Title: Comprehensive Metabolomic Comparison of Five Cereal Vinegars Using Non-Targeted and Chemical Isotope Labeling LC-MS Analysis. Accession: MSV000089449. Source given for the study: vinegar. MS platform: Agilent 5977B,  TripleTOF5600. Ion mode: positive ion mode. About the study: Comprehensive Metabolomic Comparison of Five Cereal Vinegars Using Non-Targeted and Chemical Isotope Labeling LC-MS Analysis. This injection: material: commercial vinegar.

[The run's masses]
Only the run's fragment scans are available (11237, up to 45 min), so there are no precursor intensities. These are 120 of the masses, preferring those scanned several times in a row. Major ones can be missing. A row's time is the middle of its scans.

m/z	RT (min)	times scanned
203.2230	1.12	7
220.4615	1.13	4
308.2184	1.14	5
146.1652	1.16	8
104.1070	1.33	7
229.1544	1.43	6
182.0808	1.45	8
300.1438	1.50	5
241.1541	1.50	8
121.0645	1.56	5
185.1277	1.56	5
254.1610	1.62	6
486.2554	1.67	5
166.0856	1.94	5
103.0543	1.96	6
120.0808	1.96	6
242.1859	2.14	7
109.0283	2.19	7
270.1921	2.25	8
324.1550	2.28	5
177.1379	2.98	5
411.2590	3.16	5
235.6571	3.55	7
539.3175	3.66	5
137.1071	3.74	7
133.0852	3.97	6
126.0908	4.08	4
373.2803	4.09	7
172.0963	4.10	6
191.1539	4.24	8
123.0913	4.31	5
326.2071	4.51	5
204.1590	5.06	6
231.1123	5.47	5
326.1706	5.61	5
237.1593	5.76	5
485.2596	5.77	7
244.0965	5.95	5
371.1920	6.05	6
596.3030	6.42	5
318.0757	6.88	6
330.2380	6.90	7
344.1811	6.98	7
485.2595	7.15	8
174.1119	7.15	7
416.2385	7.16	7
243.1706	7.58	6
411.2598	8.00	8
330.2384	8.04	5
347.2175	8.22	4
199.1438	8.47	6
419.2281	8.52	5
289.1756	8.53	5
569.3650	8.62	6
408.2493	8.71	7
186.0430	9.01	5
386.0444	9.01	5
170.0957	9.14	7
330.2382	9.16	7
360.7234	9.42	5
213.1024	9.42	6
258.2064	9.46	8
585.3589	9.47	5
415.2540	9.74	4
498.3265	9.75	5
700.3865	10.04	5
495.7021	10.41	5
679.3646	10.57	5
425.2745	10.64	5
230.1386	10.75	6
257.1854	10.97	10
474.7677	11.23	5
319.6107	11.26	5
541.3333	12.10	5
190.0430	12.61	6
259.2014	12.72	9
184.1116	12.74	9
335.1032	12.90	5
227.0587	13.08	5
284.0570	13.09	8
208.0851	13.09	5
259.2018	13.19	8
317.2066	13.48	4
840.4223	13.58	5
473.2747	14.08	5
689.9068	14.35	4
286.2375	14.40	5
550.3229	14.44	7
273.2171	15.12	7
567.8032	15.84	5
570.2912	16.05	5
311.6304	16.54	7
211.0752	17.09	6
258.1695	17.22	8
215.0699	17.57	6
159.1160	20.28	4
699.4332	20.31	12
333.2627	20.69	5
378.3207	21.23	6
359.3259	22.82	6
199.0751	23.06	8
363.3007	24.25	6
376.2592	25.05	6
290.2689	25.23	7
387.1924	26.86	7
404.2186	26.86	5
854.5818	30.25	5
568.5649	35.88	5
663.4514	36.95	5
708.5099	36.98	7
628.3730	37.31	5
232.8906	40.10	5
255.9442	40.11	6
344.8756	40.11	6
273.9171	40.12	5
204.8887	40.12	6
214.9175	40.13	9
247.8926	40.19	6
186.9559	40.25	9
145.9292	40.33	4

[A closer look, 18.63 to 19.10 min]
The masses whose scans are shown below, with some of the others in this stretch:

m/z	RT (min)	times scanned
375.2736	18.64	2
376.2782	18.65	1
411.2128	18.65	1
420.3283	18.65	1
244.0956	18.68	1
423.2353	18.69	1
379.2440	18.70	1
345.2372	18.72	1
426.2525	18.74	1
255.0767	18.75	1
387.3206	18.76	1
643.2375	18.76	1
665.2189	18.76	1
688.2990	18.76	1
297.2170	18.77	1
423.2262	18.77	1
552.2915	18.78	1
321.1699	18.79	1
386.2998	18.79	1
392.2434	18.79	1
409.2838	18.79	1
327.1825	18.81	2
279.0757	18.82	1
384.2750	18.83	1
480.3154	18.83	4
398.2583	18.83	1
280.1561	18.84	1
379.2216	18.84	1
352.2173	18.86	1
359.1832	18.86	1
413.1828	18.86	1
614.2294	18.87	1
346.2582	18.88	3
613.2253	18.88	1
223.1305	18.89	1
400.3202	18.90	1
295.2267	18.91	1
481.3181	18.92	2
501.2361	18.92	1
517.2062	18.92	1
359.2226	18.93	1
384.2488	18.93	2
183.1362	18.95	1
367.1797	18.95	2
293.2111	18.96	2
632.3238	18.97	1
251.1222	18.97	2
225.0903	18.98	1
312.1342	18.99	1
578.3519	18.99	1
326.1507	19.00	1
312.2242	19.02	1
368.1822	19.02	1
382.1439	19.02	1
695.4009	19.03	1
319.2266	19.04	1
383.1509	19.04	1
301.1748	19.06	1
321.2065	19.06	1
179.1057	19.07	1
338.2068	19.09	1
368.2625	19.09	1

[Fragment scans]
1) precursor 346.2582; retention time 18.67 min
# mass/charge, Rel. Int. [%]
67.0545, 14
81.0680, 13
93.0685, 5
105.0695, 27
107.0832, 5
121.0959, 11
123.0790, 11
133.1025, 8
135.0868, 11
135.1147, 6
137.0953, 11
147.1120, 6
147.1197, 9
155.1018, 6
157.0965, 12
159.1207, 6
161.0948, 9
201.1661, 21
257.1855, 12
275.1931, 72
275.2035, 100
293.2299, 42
Ion formula probably C18H36NO5+. This scan alone may not settle the call. Some main peaks are unassigned, so the spectrum may be mixed.

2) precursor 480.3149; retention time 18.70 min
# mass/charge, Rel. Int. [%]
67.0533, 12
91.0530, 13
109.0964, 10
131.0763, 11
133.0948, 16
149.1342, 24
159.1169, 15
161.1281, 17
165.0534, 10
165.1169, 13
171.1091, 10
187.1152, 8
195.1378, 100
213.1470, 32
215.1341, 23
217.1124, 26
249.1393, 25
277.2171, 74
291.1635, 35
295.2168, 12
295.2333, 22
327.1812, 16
Ion formula probably C23H46NO9+. This scan alone may not settle the call.

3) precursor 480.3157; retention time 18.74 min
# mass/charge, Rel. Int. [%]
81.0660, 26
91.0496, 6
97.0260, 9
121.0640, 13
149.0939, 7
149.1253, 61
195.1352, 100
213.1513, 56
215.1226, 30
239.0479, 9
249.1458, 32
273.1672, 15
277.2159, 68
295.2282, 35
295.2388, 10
Composition C23H46NO9+; not identified further. This scan alone may not settle the call. Some main peaks are unassigned, so the spectrum may be mixed.

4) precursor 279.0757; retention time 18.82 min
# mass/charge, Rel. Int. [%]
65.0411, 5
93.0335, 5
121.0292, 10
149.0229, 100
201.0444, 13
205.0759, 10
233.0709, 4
Formula C16H10N2O3 ([M+H]+), rings plus double bonds: 13. No structure assigned.
Assigned peaks:
- 93.0335: C6H5O+
- 121.0292: C7H5O2+
- 149.0229: C8H5O3+
- 205.0759: C14H9N2+ loss of C2H2O3
- 233.0709: C15H9N2O+ loss of CH2O2

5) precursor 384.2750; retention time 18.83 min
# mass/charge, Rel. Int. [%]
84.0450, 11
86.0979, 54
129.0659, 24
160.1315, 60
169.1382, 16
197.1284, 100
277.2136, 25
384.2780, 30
Fragments with one fitting formula: 129.0659 C5H9N2O2+, 84.0450 C4H6NO+.

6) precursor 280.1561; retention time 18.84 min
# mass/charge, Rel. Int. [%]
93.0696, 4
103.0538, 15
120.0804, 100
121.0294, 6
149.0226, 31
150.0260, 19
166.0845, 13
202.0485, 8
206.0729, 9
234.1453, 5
Formula candidates: C12H26NO4S+ 0.09. Fragments with one fitting formula: 120.0804 C8H10N+, 103.0538 C8H7+. Commonly read as 120.0804 (phenylalanine immonium), though other structures fit.

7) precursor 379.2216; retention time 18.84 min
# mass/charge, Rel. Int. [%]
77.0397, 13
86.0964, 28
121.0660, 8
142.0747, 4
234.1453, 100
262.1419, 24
C20H31N2O5+; most likely C20H30N2O5 as [M+H]+. No structure assigned.
Assigned peaks:
- 77.0397: C6H5+
- 86.0964: C5H12N+
- 121.0660: C8H9O+

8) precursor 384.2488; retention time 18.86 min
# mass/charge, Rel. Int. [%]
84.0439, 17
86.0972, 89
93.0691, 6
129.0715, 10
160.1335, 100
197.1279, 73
Ion formula probably C19H34N3O5+.
Assigned peaks:
- 84.0439: C4H6NO+
- 86.0972: C5H12N+
- 93.0691: C7H9+
- 160.1335: C8H18NO2+
- 197.1279: C10H17N2O2+

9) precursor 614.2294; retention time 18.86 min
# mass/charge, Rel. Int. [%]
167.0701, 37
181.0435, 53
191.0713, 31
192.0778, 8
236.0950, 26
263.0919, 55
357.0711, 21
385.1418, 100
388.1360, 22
C32H37O12+; most likely C32H36O12 as [M+H]+. No structure assigned. What was isolated is the M+1 isotope of that ion.

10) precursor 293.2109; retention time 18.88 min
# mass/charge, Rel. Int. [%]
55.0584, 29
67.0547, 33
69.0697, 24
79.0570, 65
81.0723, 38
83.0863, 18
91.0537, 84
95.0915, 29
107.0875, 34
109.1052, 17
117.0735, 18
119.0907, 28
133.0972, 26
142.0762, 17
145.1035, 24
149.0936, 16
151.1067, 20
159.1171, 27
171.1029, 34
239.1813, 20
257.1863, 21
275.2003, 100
Composition C18H29O3+; not identified further.

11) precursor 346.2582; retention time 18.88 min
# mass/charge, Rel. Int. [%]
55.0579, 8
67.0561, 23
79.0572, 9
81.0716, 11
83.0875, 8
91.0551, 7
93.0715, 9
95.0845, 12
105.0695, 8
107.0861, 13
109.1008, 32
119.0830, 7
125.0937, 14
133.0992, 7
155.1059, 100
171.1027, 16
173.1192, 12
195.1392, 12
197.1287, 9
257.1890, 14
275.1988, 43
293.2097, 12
C18H36NO5+; most likely C18H32O5 as [M+NH4]+. No structure assigned. This scan alone may not settle the call.
Assigned peaks:
- 91.0551: C7H7+
- 105.0695: C8H9+
- 107.0861: C8H11+
- 109.1008: C8H13+
- 155.1059: C9H15O2+
- 171.1027: C9H15O3+
- 173.1192: C12H15N+•
- 257.1890: C18H25O+
- 293.2097: C18H29O3+ loss of 2 H2O + NH3

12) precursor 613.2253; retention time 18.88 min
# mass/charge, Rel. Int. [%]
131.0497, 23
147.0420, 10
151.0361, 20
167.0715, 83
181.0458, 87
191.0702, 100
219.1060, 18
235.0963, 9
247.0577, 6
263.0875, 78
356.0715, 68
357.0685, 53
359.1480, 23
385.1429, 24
C32H37O12+; most likely C32H36O12 as [M+H]+. No structure assigned.
Assigned peaks:
- 131.0497: C9H7O+
- 167.0715: C9H11O3+
- 191.0702: C11H11O3+
- 235.0963: C13H15O4+
- 263.0875: C21H11+
- 359.1480: C20H23O6+
- 385.1429: C25H21O4+

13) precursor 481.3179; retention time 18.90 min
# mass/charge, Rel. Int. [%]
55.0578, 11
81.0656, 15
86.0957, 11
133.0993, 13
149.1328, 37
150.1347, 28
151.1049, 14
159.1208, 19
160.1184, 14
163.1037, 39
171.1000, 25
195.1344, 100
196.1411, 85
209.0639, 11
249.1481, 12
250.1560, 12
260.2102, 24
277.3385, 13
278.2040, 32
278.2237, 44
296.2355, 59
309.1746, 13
Ion formula probably C23H46NO9+. What was isolated is the M+1 isotope of that ion.

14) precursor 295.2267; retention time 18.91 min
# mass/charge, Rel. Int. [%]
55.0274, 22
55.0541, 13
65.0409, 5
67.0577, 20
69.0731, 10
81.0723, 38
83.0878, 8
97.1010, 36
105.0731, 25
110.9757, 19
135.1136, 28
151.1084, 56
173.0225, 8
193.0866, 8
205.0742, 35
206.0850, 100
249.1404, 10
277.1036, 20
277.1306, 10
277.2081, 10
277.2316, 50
Ion formula probably C18H31O3+. This spectrum alone may not be enough to confirm it. Some main peaks are unassigned, so the spectrum may be mixed.

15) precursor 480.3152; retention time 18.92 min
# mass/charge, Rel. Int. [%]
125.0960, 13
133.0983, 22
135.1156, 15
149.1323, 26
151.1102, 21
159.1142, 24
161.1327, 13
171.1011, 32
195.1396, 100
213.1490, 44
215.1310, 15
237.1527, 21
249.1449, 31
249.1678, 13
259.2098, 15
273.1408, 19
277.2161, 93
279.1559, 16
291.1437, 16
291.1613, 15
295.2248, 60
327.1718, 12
Composition C23H46NO9+; not identified further.

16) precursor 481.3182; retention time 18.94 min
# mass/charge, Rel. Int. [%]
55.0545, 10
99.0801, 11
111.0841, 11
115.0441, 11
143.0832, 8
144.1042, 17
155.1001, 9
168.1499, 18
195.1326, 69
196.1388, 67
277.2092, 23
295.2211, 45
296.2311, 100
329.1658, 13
Composition C23H46NO9+; not identified further. What was isolated is the M+1 isotope of that ion.

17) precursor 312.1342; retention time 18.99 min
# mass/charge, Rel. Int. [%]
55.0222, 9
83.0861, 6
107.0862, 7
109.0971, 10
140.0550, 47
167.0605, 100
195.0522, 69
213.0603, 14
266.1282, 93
Fragments with one fitting formula: 107.0862 C8H11+, 83.0861 C6H11+.

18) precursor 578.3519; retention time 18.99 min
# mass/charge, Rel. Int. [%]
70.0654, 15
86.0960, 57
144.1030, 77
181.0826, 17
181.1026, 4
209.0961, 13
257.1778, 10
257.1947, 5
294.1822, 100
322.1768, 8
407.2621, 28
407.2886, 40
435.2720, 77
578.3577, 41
Fragments with one fitting formula: 144.1030 C7H14NO2+, 86.0960 C5H12N+, 70.0654 C4H8N+. Commonly read as 86.0960 (leucine or isoleucine immonium), 70.0654 (proline immonium), though other structures fit.

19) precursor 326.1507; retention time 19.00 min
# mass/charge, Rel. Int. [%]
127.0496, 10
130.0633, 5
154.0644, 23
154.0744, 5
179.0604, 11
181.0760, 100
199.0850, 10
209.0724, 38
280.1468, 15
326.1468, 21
Tentatively Cc1nc(C(=O)NC(C(=O)O)C(C)C)cc2c1[nH]c1ccccc12 (C18H19N3O3, [M+H]+).
Ranked candidates for C18H19N3O3 [M+H]+:
- Cc1nc(C(=O)NC(C(=O)O)C(C)C)cc2c1[nH]c1ccccc12, p=64%
- none of these, p=36%
Assigned peaks:
- 127.0496: C5H7N2O2+
- 154.0644: C11H8N+
- 179.0604: C12H7N2+
- 181.0760: C12H9N2+
- 209.0724: C13H9N2O+
- 280.1468: C17H18N3O+ loss of CH2O2
- 326.1468: C18H20N3O3+ precursor

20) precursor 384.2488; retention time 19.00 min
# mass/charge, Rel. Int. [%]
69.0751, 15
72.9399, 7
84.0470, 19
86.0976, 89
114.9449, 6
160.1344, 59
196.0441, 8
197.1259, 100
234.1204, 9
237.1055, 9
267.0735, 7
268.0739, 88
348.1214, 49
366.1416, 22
Fragments with one fitting formula: 160.1344 C8H18NO2+, 86.0976 C5H12N+. Commonly read as 86.0976 (leucine or isoleucine immonium), though other structures fit.

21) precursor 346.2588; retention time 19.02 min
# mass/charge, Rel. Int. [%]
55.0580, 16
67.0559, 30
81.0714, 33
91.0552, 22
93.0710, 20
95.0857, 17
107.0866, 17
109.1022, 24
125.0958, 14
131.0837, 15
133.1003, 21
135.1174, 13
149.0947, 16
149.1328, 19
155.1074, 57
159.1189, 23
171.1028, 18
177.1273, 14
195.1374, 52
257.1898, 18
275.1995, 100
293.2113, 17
C18H36NO5+; most likely C18H32O5 as [M+NH4]+. No structure assigned.
Assigned peaks:
- 91.0552: C7H7+
- 93.0710: C7H9+
- 95.0857: C7H11+
- 107.0866: C8H11+
- 109.1022: C8H13+
- 125.0958: C8H13O+
- 135.1174: C10H15+
- 149.1328: C11H17+
- 155.1074: C9H15O2+
- 171.1028: C9H15O3+
- 177.1273: C12H17O+
- 257.1898: C18H25O+
- 275.1995: C18H27O2+
- 293.2113: C18H29O3+ loss of 2 H2O + NH3

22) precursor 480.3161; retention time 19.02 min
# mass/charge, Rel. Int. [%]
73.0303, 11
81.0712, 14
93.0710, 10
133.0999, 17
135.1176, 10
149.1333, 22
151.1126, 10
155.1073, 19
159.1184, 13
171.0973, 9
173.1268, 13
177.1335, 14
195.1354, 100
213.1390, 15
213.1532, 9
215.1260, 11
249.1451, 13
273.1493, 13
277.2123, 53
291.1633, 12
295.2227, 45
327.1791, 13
Fragments with one fitting formula: 151.1126 C10H15O+, 149.1333 C11H17+, 135.1176 C10H15+, 93.0710 C7H9+.

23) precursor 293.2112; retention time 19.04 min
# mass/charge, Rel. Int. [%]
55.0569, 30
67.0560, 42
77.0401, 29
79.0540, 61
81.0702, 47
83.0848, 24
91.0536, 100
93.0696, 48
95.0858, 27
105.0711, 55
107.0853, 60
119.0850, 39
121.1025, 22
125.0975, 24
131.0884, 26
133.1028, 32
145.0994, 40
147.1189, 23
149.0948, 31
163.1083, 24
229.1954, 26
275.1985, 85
Composition C18H29O3+; not identified further.

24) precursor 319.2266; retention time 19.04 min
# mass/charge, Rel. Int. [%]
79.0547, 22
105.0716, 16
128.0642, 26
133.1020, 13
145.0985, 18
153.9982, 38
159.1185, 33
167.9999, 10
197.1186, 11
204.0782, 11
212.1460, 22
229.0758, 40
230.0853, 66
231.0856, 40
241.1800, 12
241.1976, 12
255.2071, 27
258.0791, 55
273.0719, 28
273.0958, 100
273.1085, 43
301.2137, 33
C20H31O3+; most likely C20H30O3 as [M+H]+. No structure assigned. Some main peaks are unassigned, so the spectrum may be mixed.

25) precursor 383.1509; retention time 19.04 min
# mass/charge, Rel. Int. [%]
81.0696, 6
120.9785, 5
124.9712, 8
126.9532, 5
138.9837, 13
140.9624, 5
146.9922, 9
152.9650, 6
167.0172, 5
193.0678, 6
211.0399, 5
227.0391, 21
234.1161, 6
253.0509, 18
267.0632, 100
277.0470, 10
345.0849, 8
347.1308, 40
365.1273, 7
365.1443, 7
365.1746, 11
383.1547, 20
Mass differences fit 2 H2O to 347.1308. Fragments with one fitting formula: 81.0696 C6H9+.

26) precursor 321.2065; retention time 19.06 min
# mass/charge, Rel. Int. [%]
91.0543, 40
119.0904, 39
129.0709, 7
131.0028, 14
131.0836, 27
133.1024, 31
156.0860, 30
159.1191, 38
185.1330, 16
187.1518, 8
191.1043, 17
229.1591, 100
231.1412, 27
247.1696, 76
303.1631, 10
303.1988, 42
Ion formula probably C19H29O4+.
Assigned peaks:
- 91.0543: C7H7+
- 129.0709: C10H9+
- 133.1024: C10H13+
- 185.1330: C14H17+
- 229.1591: C16H21O+ loss of C3H8O3
- 247.1696: C16H23O2+ loss of C3H6O2

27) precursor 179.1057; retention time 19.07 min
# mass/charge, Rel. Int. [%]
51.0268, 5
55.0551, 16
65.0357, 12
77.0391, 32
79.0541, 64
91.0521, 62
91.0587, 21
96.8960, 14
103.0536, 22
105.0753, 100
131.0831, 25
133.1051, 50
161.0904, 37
Fragments with one fitting formula: 79.0541 C6H7+, 77.0391 C6H5+, 55.0551 C4H7+.

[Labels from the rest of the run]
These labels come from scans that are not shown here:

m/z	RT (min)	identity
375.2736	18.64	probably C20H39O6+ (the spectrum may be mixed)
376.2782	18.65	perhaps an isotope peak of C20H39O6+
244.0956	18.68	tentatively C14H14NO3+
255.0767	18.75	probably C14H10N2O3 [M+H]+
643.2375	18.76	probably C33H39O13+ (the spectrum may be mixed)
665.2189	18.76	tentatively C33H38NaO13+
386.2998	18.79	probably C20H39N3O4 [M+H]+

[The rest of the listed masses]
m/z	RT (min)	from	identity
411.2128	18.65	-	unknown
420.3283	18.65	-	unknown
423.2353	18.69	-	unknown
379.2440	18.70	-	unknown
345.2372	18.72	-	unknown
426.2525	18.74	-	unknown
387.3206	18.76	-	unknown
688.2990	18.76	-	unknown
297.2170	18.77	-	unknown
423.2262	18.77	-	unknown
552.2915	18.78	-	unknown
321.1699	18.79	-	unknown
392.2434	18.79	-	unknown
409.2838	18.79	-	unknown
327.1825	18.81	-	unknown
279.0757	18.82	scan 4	probably C16H10N2O3 [M+H]+
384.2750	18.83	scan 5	unknown
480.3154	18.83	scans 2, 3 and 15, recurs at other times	tentatively C23H46NO9+ (perhaps background, or a peak's tail)
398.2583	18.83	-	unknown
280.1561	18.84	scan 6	unknown
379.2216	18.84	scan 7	probably C20H30N2O5 [M+H]+
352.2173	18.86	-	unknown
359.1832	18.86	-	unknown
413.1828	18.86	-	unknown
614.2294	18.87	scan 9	perhaps an isotope peak of C32H37O12+
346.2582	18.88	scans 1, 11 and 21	probably C18H32O5 [M+NH4]+
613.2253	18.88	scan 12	probably C32H36O12 [M+H]+
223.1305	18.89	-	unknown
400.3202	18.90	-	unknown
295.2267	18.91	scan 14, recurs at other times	tentatively C18H31O3+ (the spectrum may be mixed) (perhaps background, or a peak's tail)
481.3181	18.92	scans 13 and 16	perhaps an isotope peak of C23H46NO9+
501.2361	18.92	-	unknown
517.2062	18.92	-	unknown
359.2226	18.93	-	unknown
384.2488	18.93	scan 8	tentatively C19H34N3O5+
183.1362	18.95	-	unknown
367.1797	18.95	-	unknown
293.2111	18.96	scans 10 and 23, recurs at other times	probably C18H29O3+ (perhaps background, or a peak's tail)
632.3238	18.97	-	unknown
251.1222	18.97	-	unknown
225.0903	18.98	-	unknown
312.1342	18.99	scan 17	unknown
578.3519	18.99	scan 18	unknown
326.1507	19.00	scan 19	tentatively Cc1nc(C(=O)NC(C(=O)O)C(C)C)cc2c1[nH]c1ccccc12, C18H19N3O3 [M+H]+
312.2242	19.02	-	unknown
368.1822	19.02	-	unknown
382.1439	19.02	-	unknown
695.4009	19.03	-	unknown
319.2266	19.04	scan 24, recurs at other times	probably C20H30O3 [M+H]+ (the spectrum may be mixed) (perhaps background, or a peak's tail)
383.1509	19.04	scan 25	unknown
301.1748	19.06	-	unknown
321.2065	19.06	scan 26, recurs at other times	tentatively C19H29O4+ (perhaps background, or a peak's tail)
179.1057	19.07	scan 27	unknown
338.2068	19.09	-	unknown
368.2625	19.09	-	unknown